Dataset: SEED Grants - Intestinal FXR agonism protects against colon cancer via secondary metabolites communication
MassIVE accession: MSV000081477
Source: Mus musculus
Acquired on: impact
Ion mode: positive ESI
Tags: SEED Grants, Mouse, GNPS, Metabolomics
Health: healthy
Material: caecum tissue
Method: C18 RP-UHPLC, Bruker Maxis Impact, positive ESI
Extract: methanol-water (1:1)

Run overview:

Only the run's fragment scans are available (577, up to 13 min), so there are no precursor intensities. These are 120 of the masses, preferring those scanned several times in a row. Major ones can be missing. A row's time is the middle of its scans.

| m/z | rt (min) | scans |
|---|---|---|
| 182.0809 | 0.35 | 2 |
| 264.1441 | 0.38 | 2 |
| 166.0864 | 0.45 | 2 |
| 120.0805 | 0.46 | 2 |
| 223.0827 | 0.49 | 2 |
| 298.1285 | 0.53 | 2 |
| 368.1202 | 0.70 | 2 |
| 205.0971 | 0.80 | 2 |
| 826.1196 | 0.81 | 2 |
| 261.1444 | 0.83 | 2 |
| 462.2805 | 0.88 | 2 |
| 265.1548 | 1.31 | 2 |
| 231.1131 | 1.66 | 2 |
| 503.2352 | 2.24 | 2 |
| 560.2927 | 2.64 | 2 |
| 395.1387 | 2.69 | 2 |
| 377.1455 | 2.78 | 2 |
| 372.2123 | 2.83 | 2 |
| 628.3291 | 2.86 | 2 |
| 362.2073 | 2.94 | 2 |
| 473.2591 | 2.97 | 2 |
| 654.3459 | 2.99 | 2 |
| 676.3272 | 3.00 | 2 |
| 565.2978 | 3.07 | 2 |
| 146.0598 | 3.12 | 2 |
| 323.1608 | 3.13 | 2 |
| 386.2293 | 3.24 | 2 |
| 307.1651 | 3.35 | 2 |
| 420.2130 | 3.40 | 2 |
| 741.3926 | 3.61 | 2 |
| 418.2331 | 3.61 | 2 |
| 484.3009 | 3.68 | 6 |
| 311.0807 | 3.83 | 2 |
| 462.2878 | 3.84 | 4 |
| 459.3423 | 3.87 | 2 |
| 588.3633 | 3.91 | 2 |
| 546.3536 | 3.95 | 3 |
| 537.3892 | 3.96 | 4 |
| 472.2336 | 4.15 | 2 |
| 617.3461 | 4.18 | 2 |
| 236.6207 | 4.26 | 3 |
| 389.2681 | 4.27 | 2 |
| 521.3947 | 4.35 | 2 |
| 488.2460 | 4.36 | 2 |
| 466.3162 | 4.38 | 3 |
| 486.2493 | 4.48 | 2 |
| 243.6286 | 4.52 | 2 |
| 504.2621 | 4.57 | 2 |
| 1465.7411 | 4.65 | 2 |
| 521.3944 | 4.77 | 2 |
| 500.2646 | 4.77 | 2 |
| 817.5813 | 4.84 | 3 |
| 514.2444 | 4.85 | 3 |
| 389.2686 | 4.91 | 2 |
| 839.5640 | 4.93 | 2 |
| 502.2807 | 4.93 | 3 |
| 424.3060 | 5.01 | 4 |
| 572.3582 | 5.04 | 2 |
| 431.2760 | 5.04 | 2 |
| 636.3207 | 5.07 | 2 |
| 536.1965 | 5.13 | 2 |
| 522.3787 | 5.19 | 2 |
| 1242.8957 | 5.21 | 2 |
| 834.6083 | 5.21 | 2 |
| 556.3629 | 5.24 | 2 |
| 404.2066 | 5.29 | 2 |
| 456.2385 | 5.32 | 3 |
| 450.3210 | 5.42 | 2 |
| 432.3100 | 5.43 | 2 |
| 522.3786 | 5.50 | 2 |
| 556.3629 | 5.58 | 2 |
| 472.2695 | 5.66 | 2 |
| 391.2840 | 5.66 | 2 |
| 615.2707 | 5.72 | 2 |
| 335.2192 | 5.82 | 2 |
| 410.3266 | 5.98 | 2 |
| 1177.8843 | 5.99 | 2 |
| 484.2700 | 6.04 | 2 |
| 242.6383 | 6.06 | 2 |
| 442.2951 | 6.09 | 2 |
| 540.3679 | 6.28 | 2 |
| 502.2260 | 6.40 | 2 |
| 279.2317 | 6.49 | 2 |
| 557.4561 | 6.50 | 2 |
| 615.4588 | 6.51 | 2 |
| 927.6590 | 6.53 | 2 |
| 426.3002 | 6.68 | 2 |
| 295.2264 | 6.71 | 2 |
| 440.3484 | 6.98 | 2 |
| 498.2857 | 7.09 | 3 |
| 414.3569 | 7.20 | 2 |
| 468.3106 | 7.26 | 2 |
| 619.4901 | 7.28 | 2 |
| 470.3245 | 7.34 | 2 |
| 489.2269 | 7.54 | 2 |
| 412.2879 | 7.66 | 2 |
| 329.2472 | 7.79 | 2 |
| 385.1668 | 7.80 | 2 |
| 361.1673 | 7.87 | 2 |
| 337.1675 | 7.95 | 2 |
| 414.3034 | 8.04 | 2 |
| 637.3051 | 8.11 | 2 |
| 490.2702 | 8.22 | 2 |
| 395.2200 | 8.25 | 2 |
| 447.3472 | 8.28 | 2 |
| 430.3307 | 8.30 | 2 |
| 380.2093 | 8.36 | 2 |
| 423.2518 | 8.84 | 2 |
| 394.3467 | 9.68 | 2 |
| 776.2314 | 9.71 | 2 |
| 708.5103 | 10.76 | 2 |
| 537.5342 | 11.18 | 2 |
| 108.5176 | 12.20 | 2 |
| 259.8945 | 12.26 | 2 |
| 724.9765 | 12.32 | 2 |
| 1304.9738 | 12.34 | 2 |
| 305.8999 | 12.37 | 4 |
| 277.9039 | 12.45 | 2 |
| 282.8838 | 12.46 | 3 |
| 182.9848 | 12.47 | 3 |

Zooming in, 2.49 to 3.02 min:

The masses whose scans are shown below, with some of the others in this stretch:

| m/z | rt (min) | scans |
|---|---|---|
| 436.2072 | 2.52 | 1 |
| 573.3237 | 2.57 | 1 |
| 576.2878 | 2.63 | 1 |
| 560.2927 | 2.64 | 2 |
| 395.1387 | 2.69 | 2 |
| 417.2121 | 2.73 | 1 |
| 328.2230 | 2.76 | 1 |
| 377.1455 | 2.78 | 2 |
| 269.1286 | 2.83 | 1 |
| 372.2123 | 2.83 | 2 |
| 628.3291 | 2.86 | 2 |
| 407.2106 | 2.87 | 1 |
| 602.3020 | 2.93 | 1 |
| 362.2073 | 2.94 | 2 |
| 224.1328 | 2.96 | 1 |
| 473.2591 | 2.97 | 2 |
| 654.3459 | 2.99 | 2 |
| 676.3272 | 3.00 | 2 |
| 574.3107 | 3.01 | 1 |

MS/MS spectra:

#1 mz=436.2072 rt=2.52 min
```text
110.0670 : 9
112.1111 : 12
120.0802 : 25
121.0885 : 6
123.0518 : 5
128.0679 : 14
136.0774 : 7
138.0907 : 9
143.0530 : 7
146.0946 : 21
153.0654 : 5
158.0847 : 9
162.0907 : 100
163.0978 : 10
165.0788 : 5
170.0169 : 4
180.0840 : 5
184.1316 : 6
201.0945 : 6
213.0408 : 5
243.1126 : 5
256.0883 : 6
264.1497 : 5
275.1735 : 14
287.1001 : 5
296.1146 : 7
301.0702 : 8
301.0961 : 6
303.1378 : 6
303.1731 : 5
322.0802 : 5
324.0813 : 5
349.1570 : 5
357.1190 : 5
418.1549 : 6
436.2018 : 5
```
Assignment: Fragments with one fitting formula: 163.0978 C8H11N4+, 162.0907 C10H12NO+, 138.0907 C8H12NO+, 120.0802 C8H10N+.

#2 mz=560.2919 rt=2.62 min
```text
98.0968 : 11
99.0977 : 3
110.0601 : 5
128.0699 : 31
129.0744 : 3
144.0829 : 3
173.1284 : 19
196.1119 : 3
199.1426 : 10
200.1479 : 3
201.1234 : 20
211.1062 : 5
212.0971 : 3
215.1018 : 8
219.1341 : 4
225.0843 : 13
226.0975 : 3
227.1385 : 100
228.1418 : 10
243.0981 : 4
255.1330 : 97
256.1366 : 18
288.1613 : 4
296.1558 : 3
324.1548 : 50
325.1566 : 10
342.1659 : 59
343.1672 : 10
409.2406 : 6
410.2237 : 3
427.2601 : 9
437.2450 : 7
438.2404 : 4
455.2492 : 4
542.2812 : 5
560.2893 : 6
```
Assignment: Likely formula C24H41N5O10 ([M+H]+, ion C24H42N5O10+).
Annotated peaks: m/z 560.2893 C24H42N5O10+ (precursor); m/z 542.2812 C24H40N5O9+ (H2O lost); m/z 455.2492 C21H35N4O7+; m/z 342.1659 C15H24N3O6+; m/z 324.1548 C15H22N3O5+; m/z 255.1330 C12H19N2O4+; m/z 227.1385 C11H19N2O3+; m/z 215.1018 C9H15N2O4+; m/z 201.1234 C9H17N2O3+; m/z 173.1284 C8H17N2O2+; m/z 128.0699 C6H10NO2+; m/z 110.0601 C6H8NO+; m/z 98.0968 C6H12N+

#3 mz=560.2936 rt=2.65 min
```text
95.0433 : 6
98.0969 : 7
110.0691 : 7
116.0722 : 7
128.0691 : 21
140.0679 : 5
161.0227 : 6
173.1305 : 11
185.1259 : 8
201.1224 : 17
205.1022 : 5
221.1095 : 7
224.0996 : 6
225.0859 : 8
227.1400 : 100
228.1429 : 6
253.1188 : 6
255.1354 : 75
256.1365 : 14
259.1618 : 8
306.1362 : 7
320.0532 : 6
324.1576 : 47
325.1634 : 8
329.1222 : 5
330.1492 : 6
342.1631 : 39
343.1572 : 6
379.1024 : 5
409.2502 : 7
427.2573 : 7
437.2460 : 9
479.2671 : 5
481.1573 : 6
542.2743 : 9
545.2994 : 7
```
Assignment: Likely formula C24H41N5O10 ([M+H]+, ion C24H42N5O10+).

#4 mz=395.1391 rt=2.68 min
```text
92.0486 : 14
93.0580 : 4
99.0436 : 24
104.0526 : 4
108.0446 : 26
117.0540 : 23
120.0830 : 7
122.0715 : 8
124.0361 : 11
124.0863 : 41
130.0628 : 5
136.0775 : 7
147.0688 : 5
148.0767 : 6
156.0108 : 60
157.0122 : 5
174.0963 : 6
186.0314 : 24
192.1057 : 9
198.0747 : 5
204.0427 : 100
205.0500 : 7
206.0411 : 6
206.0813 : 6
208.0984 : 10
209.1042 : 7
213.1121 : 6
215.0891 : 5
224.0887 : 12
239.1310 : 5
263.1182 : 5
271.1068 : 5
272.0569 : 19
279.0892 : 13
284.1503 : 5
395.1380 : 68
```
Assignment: Likely formula C17H22N4O5S ([M+H]+, ion C17H23N4O5S+). Likely class: Benzene and substituted derivatives.
Annotated peaks: m/z 395.1380 C17H23N4O5S+ (precursor); m/z 272.0569 C9H12N4O4S+•; m/z 215.0891 C14H15S+; m/z 213.1121 C11H17O4+; m/z 206.0813 C11H12NO3+; m/z 192.1057 C8H18NO2S+; m/z 186.0314 C11H6O3+•; m/z 156.0108 C6H6NO2S+; m/z 147.0688 C4H11N4S+; m/z 124.0863 C6H10N3+; m/z 122.0715 C6H8N3+; m/z 117.0540 C5H9O3+; m/z 108.0446 C6H6NO+; m/z 104.0526 C4H10NS+; m/z 99.0436 C5H7O2+; m/z 92.0486 C6H6N+
Structure candidates for C17H22N4O5S [M+H]+, most likely first: Cc1cc(C)nc(NS(=O)(=O)c2ccc(NC3CC(O)C(CO)O3)cc2)n1 (in silico), p=17%; none of these, p=83%

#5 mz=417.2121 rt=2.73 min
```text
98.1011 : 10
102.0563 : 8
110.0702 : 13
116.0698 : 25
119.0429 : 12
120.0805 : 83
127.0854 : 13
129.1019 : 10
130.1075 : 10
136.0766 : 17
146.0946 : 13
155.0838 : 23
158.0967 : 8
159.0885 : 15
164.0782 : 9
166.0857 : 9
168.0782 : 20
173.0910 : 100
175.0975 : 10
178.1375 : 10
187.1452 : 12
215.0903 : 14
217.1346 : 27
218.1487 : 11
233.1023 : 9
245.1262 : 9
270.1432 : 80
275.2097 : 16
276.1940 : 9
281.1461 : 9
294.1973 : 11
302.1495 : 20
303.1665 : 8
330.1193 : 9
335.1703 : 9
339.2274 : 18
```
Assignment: Ion formula probably C21H29N4O5+.
Annotated peaks: m/z 335.1703 C16H23N4O4+ (C5H6O lost); m/z 303.1665 C12H23N4O5+; m/z 302.1495 C16H20N3O3+; m/z 233.1023 C11H13N4O2+; m/z 218.1487 C9H20N3O3+; m/z 215.0903 C10H15O5+; m/z 173.0910 C7H13N2O3+; m/z 168.0782 C9H12O3+•; m/z 166.0857 C9H12NO2+; m/z 158.0967 C11H12N+; m/z 129.1019 C6H13N2O+; m/z 120.0805 C8H10N+; m/z 116.0698 C5H10NO2+; m/z 110.0702 C5H8N3+
Structure candidates for C21H28N4O5 [M+H]+, most likely first: NC(Cc1ccccc1)C(=O)N1CCCC1C(=O)NCC(=O)N1CCCC1C(=O)O, p=29%; O=C(O)CNC(=O)C1CCCN1C(=O)C(Cc1ccccc1)NC(=O)C1CCCN1, p=9%; none of these, p=62%

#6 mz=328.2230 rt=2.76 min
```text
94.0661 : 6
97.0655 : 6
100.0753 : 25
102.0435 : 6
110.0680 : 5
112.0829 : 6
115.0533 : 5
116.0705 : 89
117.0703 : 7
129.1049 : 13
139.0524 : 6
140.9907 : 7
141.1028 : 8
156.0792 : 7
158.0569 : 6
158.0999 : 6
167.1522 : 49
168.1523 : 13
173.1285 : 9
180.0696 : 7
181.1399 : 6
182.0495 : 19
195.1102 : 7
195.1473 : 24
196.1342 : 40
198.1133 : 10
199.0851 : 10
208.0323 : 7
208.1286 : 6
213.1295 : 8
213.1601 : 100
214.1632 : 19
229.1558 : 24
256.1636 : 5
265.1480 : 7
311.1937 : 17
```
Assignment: Ion formula probably C16H30N3O4+. A better scan would help confirm this.

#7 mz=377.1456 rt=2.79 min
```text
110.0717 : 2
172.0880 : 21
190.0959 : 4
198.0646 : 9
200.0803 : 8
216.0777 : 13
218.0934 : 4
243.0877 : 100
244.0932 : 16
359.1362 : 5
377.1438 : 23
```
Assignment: Tentative: Riboflavin (C17H20N4O6, [M+H]+), Cc1cc2nc3c(=O)[nH]c(=O)nc-3n(CC(O)C(O)C(O)CO)c2cc1C, or a close isomer. (Organoheterocyclic compounds > Pteridines and derivatives).
Annotated peaks: m/z 377.1438 C17H21N4O6+ (precursor); m/z 243.0877 C12H11N4O2+; m/z 216.0777 C13H12O3+•; m/z 172.0880 C12H12O+•

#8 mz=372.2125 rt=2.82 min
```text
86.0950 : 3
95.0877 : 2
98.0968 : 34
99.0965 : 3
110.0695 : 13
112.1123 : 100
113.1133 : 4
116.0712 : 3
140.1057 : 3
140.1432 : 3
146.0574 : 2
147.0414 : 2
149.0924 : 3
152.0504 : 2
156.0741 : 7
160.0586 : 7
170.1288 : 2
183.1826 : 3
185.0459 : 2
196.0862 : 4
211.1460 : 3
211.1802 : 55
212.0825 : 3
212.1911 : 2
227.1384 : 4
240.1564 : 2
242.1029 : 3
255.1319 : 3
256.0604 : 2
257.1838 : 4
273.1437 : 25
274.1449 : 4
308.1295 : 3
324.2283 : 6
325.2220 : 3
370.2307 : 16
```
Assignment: Ion formula probably C17H30N3O6+. This ion alone may not settle the call.
Annotated peaks: m/z 273.1437 C12H21N2O5+ (C5H9NO lost); m/z 227.1384 C11H19N2O3+; m/z 211.1802 C12H23N2O+; m/z 112.1123 C7H14N+; m/z 98.0968 C6H12N+

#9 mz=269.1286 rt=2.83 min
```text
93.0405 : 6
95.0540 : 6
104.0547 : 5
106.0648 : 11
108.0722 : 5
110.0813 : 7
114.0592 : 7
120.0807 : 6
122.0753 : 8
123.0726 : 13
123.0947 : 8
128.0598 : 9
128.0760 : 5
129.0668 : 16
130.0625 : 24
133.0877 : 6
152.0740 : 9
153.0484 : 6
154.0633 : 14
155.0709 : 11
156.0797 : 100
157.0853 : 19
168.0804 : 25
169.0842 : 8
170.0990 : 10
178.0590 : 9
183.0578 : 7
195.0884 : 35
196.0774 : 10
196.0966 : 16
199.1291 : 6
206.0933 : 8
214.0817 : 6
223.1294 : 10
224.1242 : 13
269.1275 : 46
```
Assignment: Ion formula probably C16H17N2O2+.

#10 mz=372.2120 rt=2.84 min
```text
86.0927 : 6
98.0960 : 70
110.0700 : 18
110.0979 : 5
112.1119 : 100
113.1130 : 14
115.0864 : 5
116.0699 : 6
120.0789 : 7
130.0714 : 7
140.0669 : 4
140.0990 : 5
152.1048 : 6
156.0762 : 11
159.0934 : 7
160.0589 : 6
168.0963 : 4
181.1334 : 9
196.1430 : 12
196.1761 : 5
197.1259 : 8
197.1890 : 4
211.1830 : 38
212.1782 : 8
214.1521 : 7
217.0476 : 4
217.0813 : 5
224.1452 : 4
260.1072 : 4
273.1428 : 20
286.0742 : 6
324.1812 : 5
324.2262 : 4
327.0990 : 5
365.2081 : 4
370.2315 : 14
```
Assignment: Fragments with one fitting formula: 156.0762 C6H10N3O2+, 112.1119 C7H14N+, 98.0960 C6H12N+.

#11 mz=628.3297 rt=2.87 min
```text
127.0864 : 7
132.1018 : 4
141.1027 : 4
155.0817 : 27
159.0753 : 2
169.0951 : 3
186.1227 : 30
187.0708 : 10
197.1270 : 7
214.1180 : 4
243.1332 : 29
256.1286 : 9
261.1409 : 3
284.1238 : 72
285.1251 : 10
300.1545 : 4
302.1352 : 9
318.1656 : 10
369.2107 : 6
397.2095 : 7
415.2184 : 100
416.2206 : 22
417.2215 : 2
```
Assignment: Likely formula C27H45N7O10 ([M+H]+, ion C27H46N7O10+).
Annotated peaks: m/z 415.2184 C18H31N4O7+; m/z 369.2107 C16H33O9+; m/z 318.1656 C13H24N3O6+; m/z 300.1545 C13H22N3O5+; m/z 284.1238 C12H18N3O5+; m/z 256.1286 C11H18N3O4+; m/z 243.1332 C11H19N2O4+; m/z 187.0708 C7H11N2O4+; m/z 186.1227 C8H16N3O2+; m/z 155.0817 C7H11N2O2+; m/z 141.1027 C7H13N2O+; m/z 132.1018 C6H14NO2+; m/z 127.0864 C6H11N2O+
Structure candidates for C27H45N7O10 [M+H]+, most likely first: CCC(C)C(NC(=O)C(CCC(=O)O)NC(=O)CNC(=O)C1CCCN1C(=O)C(NC(=O)C(N)CC(N)=O)C(C)C)C(=O)O (in silico), p=8%; CC(C)CC(NC(=O)C(CCC(=O)O)NC(=O)CNC(=O)C1CCCN1C(=O)C(NC(=O)C(N)CC(N)=O)C(C)C)C(=O)O (in silico), p=3%; none of these, p=89%

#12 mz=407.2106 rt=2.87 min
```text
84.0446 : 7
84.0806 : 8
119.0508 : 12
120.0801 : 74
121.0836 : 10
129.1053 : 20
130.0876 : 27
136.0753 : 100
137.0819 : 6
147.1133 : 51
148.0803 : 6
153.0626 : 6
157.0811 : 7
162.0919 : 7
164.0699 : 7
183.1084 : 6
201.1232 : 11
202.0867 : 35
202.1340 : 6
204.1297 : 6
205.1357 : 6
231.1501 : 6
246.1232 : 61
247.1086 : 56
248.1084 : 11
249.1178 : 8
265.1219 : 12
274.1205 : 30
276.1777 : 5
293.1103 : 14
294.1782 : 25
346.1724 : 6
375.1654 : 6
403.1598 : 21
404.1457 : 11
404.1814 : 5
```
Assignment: Fragments with one fitting formula: 137.0819 C6H9N4+, 136.0753 C8H10NO+, 120.0801 C8H10N+, 84.0806 C5H10N+, 84.0446 C4H6NO+.

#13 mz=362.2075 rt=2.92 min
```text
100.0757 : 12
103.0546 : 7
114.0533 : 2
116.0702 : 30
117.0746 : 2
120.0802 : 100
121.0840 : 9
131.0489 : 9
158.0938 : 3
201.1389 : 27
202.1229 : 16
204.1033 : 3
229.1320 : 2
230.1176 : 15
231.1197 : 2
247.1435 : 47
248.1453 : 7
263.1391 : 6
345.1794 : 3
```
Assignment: Tentatively Val-Phe-Pro, CC(C)C(N)C(=O)NC(Cc1ccccc1)C(=O)N1CCCC1C(=O)O or a related isomer (C19H27N3O4, [M+H]+). Likely class: Carboxylic acids and derivatives.
Annotated peaks: m/z 263.1391 C14H19N2O3+ (C5H9NO lost); m/z 247.1435 C14H19N2O2+; m/z 230.1176 C14H16NO2+; m/z 202.1229 C13H16NO+; m/z 201.1389 C13H17N2+; m/z 131.0489 C9H7O+; m/z 120.0802 C8H10N+; m/z 116.0702 C5H10NO2+; m/z 103.0546 C8H7+; m/z 100.0757 C5H10NO+
Structure candidates for C19H27N3O4 [M+H]+, most likely first: Val-Phe-Pro, CC(C)C(N)C(=O)NC(Cc1ccccc1)C(=O)N1CCCC1C(=O)O, p=7%; Phe-Val-Pro, CC(C)C(NC(=O)C(N)Cc1ccccc1)C(=O)N1CCCC1C(=O)O, p=5%; none of these, p=88%

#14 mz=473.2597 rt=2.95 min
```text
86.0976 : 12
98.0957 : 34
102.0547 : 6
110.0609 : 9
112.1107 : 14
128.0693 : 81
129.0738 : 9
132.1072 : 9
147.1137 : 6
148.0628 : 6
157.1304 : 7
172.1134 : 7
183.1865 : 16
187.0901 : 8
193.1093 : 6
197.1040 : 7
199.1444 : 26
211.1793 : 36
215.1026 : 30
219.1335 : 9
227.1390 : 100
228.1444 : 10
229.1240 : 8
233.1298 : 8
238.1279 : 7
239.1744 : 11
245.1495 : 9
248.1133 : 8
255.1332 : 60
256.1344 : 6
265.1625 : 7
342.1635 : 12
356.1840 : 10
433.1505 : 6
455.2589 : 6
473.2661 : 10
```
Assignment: Ion formula probably C21H37N4O8+.
Annotated peaks: m/z 255.1332 C12H19N2O4+; m/z 248.1133 C10H18NO6+; m/z 245.1495 C11H21N2O4+; m/z 239.1744 C13H23N2O2+; m/z 238.1279 C9H20NO6+; m/z 227.1390 C11H19N2O3+; m/z 219.1335 C9H19N2O4+; m/z 215.1026 C9H15N2O4+; m/z 211.1793 C12H23N2O+; m/z 199.1444 C10H19N2O2+; m/z 102.0547 C4H8NO2+; m/z 98.0957 C6H12N+

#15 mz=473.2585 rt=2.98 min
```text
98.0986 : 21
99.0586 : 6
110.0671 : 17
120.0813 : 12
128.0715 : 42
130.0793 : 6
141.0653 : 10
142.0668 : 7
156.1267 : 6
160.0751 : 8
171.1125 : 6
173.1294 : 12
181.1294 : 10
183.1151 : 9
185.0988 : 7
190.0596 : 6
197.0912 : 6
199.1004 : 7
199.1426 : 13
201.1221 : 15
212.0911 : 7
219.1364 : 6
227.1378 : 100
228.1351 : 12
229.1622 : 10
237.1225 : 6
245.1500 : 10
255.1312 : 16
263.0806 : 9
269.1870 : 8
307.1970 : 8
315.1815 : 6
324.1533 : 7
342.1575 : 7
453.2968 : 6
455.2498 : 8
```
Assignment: Fragments with one fitting formula: 171.1125 C8H15N2O2+, 160.0751 C10H10NO+, 141.0653 C6H9N2O2+.

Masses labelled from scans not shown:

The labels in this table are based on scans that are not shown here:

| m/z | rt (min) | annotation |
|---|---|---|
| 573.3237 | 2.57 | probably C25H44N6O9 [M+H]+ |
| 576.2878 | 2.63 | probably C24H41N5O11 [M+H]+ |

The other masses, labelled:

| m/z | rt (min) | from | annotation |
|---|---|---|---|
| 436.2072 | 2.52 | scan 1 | not assigned |
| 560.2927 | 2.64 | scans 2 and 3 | probably C24H41N5O10 [M+H]+ |
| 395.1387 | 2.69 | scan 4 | probably C17H22N4O5S [M+H]+ |
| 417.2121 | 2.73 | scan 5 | tentatively C21H29N4O5+ |
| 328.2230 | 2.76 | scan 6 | tentatively C16H30N3O4+ |
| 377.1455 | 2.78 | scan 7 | tentatively Riboflavin or an isomer, C17H20N4O6 [M+H]+ |
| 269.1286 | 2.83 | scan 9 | tentatively C16H17N2O2+ |
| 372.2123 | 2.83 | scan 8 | tentatively C17H30N3O6+ |
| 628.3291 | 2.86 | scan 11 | probably C27H45N7O10 [M+H]+ |
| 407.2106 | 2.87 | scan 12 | not assigned |
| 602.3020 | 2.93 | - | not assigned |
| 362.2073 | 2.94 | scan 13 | tentatively Val-Phe-Pro or an isomer, C19H27N3O4 [M+H]+ |
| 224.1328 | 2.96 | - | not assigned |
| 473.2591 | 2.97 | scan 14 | tentatively C21H37N4O8+ |
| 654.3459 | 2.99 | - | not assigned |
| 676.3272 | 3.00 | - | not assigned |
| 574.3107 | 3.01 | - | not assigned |